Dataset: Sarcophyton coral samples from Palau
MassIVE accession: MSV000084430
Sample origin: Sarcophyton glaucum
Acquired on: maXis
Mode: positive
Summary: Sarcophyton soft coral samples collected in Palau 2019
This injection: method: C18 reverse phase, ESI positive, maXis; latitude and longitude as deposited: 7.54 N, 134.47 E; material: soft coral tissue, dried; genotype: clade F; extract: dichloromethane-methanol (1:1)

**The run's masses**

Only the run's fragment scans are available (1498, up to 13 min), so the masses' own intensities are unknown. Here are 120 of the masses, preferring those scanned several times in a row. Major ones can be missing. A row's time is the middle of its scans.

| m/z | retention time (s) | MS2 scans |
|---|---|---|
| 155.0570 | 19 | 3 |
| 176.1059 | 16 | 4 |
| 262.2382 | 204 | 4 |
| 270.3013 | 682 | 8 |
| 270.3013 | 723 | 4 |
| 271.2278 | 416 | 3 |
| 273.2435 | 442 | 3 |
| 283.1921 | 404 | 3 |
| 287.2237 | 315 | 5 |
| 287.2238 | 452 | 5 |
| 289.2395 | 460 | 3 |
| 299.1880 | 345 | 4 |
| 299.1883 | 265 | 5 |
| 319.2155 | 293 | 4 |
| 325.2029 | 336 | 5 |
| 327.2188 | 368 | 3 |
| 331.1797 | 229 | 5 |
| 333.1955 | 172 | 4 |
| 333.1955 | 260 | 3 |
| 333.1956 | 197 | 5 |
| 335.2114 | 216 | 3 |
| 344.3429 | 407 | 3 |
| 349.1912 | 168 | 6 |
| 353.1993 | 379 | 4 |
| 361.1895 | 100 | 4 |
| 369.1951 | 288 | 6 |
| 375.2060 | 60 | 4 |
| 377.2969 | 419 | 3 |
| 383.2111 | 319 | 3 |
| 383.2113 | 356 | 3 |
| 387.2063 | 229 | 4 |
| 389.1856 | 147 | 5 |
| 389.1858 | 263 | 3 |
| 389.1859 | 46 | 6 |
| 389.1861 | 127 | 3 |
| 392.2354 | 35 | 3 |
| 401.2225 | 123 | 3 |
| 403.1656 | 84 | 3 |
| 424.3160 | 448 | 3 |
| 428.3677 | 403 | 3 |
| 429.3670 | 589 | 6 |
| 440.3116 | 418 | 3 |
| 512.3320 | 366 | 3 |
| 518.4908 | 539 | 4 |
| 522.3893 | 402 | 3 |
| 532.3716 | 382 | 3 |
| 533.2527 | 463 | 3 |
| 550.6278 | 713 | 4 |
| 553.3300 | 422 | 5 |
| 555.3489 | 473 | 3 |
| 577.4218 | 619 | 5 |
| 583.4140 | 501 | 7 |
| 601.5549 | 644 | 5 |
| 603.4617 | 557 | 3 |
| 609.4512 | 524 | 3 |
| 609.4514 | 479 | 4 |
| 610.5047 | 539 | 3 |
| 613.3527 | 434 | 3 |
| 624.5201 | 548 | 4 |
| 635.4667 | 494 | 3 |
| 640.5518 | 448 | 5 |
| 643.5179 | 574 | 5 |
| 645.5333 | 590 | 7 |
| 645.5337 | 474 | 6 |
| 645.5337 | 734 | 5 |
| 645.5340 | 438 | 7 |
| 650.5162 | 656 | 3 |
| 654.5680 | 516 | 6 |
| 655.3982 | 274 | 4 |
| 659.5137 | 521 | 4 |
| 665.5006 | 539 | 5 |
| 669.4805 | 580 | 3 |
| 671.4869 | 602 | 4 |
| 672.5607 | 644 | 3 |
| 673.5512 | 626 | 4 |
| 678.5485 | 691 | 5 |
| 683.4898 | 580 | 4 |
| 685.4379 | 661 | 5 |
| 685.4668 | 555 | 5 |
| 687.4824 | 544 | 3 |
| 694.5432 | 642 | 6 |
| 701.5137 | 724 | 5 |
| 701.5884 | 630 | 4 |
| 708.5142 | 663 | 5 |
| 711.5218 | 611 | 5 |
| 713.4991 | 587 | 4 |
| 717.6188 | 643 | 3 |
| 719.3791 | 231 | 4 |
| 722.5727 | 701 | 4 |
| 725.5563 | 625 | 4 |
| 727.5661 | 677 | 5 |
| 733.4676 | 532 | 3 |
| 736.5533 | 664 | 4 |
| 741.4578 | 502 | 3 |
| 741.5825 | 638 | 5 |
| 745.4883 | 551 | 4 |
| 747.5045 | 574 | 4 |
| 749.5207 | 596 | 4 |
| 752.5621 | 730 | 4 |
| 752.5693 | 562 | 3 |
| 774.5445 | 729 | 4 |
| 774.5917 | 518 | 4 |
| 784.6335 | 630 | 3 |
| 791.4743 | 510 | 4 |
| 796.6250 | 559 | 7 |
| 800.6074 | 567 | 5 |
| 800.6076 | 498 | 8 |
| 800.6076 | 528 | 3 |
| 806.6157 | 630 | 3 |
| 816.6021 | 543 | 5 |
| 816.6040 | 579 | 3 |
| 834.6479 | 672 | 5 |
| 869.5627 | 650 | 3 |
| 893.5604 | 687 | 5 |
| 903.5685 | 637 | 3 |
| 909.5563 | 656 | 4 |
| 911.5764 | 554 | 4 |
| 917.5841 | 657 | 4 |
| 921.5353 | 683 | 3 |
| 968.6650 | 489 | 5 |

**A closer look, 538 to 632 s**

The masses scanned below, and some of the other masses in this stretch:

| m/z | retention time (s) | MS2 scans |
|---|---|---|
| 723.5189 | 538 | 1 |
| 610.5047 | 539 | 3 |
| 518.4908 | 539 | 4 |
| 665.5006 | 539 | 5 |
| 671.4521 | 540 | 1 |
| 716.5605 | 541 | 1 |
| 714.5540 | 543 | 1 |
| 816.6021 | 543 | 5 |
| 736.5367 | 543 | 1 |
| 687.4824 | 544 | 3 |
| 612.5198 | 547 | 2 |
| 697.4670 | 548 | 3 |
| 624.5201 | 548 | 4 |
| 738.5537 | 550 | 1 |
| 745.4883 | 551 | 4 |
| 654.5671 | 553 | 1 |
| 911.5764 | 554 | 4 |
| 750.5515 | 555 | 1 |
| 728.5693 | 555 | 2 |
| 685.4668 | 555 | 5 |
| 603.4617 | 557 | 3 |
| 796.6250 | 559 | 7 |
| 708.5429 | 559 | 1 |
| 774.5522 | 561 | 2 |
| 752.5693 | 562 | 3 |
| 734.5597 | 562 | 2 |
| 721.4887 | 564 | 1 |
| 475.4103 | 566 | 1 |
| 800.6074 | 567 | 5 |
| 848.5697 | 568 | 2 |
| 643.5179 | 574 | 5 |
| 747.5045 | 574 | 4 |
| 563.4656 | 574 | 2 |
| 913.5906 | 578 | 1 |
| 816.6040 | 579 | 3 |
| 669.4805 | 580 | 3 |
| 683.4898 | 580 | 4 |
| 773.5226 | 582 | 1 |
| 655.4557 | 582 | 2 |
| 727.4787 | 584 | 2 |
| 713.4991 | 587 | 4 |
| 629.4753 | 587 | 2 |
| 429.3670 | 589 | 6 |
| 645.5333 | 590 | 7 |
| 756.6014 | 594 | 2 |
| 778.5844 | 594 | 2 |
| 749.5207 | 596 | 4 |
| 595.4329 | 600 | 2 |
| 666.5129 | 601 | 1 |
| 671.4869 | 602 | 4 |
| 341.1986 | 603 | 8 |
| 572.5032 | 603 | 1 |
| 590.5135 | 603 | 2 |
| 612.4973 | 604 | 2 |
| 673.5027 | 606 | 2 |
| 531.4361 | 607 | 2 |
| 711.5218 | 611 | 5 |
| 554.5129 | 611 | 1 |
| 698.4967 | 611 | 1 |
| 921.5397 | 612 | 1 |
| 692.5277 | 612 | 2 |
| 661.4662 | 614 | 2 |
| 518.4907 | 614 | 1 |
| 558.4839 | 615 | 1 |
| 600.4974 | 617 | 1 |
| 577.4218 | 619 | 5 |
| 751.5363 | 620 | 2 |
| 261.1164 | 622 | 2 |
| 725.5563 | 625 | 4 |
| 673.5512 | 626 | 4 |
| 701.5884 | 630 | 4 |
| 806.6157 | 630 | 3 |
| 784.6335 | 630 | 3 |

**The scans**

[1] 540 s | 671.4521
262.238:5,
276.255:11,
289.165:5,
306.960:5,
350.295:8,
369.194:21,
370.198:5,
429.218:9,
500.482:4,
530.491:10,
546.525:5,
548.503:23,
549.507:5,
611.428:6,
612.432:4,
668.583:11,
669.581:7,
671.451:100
Mass differences fit C2H4O2 to 611.428. No confident formula. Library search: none.

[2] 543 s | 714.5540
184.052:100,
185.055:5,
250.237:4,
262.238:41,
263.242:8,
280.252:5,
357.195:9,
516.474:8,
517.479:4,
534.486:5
Probably HexCer 34:2;O3, C40H75NO9, as [M+H]+.
Fragment ions: m/z 184.052 C12H8O2+•; m/z 262.238 C14H32NO3+; m/z 534.486 C34H64NO3+ (C6H12O6 lost)

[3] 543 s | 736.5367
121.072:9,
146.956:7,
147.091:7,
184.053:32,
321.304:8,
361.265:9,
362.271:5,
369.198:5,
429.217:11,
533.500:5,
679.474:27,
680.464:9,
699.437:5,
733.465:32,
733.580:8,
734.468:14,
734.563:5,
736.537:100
Comes out with scan 2, and the two masses fit one molecule, C40H75NO9, as [M+H]+ there and [M+Na]+ here. So this ion is probably C40H75NNaO9+.

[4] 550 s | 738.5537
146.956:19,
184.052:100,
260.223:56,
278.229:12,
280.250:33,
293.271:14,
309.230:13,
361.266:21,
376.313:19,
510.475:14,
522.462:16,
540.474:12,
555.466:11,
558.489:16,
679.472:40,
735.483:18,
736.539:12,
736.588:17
A weak lead: HexCer 36:4;O3, C42H75NO9, [M+H]+.

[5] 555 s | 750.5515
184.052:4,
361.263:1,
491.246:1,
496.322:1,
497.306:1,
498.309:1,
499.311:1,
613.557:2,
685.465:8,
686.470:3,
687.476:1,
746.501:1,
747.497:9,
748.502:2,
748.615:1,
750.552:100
Best ion formula, uncertain: C41H77NNaO9+. Another ion of the same compound would help confirm this.

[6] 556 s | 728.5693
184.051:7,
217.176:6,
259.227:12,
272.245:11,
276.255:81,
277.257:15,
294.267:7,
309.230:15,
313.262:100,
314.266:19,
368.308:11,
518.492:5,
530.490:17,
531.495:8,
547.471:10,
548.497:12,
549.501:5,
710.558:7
A weak lead: HexCer 35:2;O3, C41H77NO9, [M+H]+.
Fragment ions: m/z 259.227 C15H31O3+; m/z 309.230 C18H31NO3+•; m/z 368.308 C26H40O+•; m/z 518.492 C34H64NO2+; m/z 547.471 C35H63O4+ (C6H15NO5 lost); m/z 710.558 C41H76NO8+ (H2O lost)

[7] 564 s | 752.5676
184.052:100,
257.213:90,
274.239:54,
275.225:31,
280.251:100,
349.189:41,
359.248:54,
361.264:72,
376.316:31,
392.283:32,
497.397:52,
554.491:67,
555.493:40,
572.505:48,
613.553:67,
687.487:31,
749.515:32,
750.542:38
Best ion formula, uncertain: C43H78NO9+.

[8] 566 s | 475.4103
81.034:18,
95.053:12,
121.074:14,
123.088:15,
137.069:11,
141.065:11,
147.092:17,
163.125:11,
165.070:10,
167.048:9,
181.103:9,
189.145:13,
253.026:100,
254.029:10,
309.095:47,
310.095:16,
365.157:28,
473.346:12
Low-mass fragments fit 147.092 C9H11N2+, 141.065 C6H9N2O2+. No confident formula. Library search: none.

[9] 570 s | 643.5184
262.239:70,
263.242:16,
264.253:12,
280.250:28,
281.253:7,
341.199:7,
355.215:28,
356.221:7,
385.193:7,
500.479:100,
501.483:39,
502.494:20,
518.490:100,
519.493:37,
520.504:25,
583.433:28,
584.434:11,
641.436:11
Best ion formula, uncertain: C36H72N2O5P+. Another ion of the same compound would help confirm this.

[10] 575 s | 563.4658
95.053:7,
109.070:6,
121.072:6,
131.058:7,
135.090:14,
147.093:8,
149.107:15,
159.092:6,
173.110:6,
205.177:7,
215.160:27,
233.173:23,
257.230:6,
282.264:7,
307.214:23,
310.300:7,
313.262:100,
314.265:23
Low-mass fragments fit 159.092 C10H11N2+, 149.107 C9H13N2+. No confident formula. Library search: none.

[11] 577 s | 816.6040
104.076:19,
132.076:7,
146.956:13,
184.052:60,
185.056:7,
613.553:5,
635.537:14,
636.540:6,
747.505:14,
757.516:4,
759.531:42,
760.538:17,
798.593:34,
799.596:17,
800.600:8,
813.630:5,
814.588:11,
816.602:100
Mass differences fit H2O to 798.593, C4H8 to 760.538. No confident formula. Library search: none.

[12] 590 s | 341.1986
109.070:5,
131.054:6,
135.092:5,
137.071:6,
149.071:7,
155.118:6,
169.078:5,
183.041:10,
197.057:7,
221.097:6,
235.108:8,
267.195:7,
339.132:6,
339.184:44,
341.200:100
Low-mass fragments fit 155.118 C8H15N2O+, 135.092 C8H11N2+. No confident formula. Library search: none.

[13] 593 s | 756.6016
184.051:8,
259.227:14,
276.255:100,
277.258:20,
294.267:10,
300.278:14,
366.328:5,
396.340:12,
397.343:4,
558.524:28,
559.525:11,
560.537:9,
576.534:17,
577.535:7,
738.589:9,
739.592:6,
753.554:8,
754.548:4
Best ion formula, uncertain: C43H82NO9+. This scan alone may not settle the call.

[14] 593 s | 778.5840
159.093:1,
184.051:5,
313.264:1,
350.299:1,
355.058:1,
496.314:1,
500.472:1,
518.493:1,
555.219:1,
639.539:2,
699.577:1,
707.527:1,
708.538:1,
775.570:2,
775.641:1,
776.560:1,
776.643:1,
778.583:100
Best ion formula, uncertain: C43H81NNaO9+. Another ion of the same compound would help confirm this.

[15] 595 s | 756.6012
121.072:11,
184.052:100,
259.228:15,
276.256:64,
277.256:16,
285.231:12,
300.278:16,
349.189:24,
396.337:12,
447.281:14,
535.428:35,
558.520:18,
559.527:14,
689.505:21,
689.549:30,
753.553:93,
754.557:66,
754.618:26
Best ion formula, uncertain: C43H82NO9+. This scan alone may not settle the call.

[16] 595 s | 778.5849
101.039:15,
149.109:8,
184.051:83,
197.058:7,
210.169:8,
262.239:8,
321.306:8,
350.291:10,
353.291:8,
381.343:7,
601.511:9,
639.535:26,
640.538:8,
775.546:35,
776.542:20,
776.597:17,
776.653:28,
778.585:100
Best ion formula, uncertain: C43H81NNaO9+. Another ion of the same compound would help confirm this.
Fragment ions: m/z 101.039 C8H5+; m/z 184.051 C12H8O2+•; m/z 350.291 C18H40NO5+; m/z 639.535 C42H71O4+; m/z 778.585 C43H81NNaO9+ precursor

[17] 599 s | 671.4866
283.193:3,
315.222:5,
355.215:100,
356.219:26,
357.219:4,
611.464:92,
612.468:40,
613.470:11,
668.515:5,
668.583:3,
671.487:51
Best ion formula, uncertain: C39H68NaO7+.

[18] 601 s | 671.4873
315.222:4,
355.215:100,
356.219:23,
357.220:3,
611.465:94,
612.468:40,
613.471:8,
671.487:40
Best ion formula, uncertain: C39H68NaO7+.

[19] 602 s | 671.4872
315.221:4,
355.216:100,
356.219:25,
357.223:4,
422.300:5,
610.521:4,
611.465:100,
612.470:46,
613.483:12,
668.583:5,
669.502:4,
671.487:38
Tentatively Uvaricin, CCCCCCCCCCC(OC(C)=O)C1CCC(C2CCC(C(O)CCCCCCCCCCCCC3=CC(C)OC3=O)O2)O1 or a related isomer (C39H68O7, [M+Na]+).
Fragment ions: m/z 611.465 C37H64NaO5+ (C2H4O2 lost); m/z 613.483 C39H65O5+; m/z 671.487 C39H68NaO7+ precursor

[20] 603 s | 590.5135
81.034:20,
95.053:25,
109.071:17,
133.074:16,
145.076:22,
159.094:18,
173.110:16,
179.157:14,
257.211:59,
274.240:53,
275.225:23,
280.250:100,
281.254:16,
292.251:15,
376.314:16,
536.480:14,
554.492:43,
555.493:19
Mass differences fit 2 H2O to 554.492, 3 H2O to 536.480. Low-mass fragments fit 145.076 C9H9N2+. No confident formula. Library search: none.

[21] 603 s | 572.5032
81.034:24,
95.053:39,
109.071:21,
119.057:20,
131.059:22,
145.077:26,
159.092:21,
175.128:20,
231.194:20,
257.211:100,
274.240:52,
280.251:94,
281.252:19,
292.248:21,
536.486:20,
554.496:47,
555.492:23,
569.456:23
Low-mass fragments fit 159.092 C10H11N2+, 145.077 C9H9N2+. Possible markers: 159.092 (tryptophan immonium). No confident formula. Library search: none.

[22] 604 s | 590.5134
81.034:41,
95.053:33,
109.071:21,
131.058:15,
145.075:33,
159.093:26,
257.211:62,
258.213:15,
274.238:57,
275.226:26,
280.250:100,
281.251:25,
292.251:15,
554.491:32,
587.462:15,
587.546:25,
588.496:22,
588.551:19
Mass differences fit 2 H2O to 554.491. No confident formula. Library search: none.

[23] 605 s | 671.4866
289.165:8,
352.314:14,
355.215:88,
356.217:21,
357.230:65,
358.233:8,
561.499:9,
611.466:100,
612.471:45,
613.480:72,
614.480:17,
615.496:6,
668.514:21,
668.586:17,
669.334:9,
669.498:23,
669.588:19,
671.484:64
Best ion formula, uncertain: C39H68NaO7+. This scan alone may not settle the call.

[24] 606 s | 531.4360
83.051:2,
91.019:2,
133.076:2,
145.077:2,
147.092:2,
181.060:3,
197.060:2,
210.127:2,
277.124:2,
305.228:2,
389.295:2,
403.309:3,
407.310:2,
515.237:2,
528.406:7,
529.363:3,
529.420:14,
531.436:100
Low-mass fragments fit 147.092 C9H11N2+, 133.076 C8H9N2+. No confident formula. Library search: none.

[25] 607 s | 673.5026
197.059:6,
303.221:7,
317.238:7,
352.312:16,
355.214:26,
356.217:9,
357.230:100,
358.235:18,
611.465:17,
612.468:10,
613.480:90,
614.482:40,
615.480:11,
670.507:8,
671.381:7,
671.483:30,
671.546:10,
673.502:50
Mass differences fit C2H4O2 to 613.480. No confident formula. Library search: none.

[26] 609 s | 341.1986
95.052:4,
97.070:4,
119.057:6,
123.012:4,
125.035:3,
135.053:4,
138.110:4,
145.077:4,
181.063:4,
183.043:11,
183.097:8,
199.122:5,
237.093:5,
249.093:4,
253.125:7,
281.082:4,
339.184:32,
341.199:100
Low-mass fragments fit 145.077 C9H9N2+, 125.035 C5H5N2O2+. No confident formula. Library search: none.

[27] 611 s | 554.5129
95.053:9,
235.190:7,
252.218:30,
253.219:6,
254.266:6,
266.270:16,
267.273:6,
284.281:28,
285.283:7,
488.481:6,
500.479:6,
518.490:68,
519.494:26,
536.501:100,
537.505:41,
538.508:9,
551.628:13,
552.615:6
Mass differences fit H2O to 536.501, 2 H2O to 518.490. No confident formula. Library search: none.

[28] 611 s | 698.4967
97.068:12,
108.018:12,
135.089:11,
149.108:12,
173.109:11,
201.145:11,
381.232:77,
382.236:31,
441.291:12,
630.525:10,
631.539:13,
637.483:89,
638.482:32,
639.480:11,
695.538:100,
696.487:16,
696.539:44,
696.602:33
Low-mass fragments fit 149.108 C9H13N2+. No confident formula. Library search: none.

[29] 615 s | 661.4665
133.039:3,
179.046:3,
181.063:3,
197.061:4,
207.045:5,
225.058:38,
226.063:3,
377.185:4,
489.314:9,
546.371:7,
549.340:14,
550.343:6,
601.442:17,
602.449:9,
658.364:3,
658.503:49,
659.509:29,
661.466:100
Best ion formula, uncertain: C37H66NaO8+.

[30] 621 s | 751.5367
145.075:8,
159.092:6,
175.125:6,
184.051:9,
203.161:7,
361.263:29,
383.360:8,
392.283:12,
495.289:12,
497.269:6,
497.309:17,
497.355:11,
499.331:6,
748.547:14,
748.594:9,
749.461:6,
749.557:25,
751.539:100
No confident formula. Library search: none.

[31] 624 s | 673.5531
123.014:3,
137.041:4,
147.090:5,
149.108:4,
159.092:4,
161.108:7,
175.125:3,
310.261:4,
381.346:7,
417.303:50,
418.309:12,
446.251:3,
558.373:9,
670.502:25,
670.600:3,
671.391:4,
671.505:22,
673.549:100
Low-mass fragments fit 159.092 C10H11N2+, 149.108 C9H13N2+. No confident formula. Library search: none.

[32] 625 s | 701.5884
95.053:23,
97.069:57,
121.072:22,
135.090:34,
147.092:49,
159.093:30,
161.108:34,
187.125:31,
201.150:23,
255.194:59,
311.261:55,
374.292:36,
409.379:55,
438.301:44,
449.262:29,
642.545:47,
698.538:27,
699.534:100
Low-mass fragments fit 147.092 C9H11N2+. No confident formula. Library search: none.

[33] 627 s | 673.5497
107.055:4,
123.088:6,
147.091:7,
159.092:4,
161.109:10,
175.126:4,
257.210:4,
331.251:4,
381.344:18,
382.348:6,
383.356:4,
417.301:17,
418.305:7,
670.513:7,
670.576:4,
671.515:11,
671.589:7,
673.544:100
Low-mass fragments fit 159.092 C10H11N2+. Possible markers: 159.092 (tryptophan immonium). No confident formula. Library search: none.

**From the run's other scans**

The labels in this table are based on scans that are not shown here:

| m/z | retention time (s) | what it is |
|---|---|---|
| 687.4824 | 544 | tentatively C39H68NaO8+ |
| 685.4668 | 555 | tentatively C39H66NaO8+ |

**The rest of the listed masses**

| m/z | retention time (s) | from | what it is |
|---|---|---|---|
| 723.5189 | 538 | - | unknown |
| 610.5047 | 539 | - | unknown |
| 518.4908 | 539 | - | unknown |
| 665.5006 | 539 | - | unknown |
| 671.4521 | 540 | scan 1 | unknown |
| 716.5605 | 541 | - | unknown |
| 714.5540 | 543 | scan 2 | likely HexCer 34:2;O3, C40H75NO9 [M+H]+ |
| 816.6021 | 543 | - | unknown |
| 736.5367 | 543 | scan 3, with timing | probably [M+Na]+ of the molecule that gives 714.5540 (likely HexCer 34:2;O3) |
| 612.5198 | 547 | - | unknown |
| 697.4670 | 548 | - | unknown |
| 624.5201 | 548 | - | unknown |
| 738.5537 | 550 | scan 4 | tentatively HexCer 36:4;O3, C42H75NO9 [M+H]+ |
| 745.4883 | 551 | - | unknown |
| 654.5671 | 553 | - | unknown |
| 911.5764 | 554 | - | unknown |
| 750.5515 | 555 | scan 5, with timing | probably [M+Na]+ of the molecule that gives 728.5693 (tentatively HexCer 35:2;O3) |
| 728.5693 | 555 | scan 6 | tentatively HexCer 35:2;O3, C41H77NO9 [M+H]+ |
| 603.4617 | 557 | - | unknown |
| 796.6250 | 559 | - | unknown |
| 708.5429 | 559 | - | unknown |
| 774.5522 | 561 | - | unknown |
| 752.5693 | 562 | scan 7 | tentatively C43H78NO9+ |
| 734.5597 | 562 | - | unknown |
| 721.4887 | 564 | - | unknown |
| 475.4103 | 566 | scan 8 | unknown |
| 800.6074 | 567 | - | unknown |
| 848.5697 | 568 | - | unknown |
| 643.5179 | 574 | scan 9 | tentatively C36H72N2O5P+ |
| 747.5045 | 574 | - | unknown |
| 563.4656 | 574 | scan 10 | unknown |
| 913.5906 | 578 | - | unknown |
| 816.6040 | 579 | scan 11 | unknown |
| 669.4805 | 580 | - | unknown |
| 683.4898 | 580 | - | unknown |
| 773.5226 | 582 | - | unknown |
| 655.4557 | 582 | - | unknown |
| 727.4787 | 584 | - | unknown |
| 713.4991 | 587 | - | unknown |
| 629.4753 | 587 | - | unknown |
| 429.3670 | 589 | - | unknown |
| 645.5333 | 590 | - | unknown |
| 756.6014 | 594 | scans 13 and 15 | tentatively C43H82NO9+ |
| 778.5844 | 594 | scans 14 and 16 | tentatively C43H81NNaO9+ |
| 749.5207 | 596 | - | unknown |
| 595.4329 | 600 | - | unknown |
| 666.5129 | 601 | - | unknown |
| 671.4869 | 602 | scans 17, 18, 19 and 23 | tentatively Uvaricin or an isomer, C39H68O7 [M+Na]+ |
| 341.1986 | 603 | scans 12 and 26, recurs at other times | unknown (perhaps background, or a peak's tail) |
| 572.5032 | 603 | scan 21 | unknown |
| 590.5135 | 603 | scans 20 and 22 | unknown |
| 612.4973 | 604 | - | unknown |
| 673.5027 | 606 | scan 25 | unknown |
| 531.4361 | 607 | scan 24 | unknown |
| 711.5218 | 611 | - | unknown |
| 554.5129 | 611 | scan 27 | unknown |
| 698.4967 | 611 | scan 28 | unknown |
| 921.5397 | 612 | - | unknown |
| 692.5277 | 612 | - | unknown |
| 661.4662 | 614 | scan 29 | tentatively C37H66NaO8+ |
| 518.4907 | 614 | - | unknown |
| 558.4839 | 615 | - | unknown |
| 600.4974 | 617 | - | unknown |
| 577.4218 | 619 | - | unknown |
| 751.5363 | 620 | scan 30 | unknown |
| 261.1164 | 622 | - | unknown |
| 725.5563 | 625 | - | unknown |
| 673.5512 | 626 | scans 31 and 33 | unknown |
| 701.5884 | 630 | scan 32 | unknown |
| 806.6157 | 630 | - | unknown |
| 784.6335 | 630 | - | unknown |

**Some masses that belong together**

- At 543 s, 2 masses probably come from one molecule, likely HexCer 34:2;O3 (C40H75NO9): 714.5540 [M+H]+ and 736.5367 [M+Na]+.
- At 555 s, 2 masses probably come from one molecule, tentatively HexCer 35:2;O3 (C41H77NO9): 728.5693 [M+H]+ and 750.5515 [M+Na]+.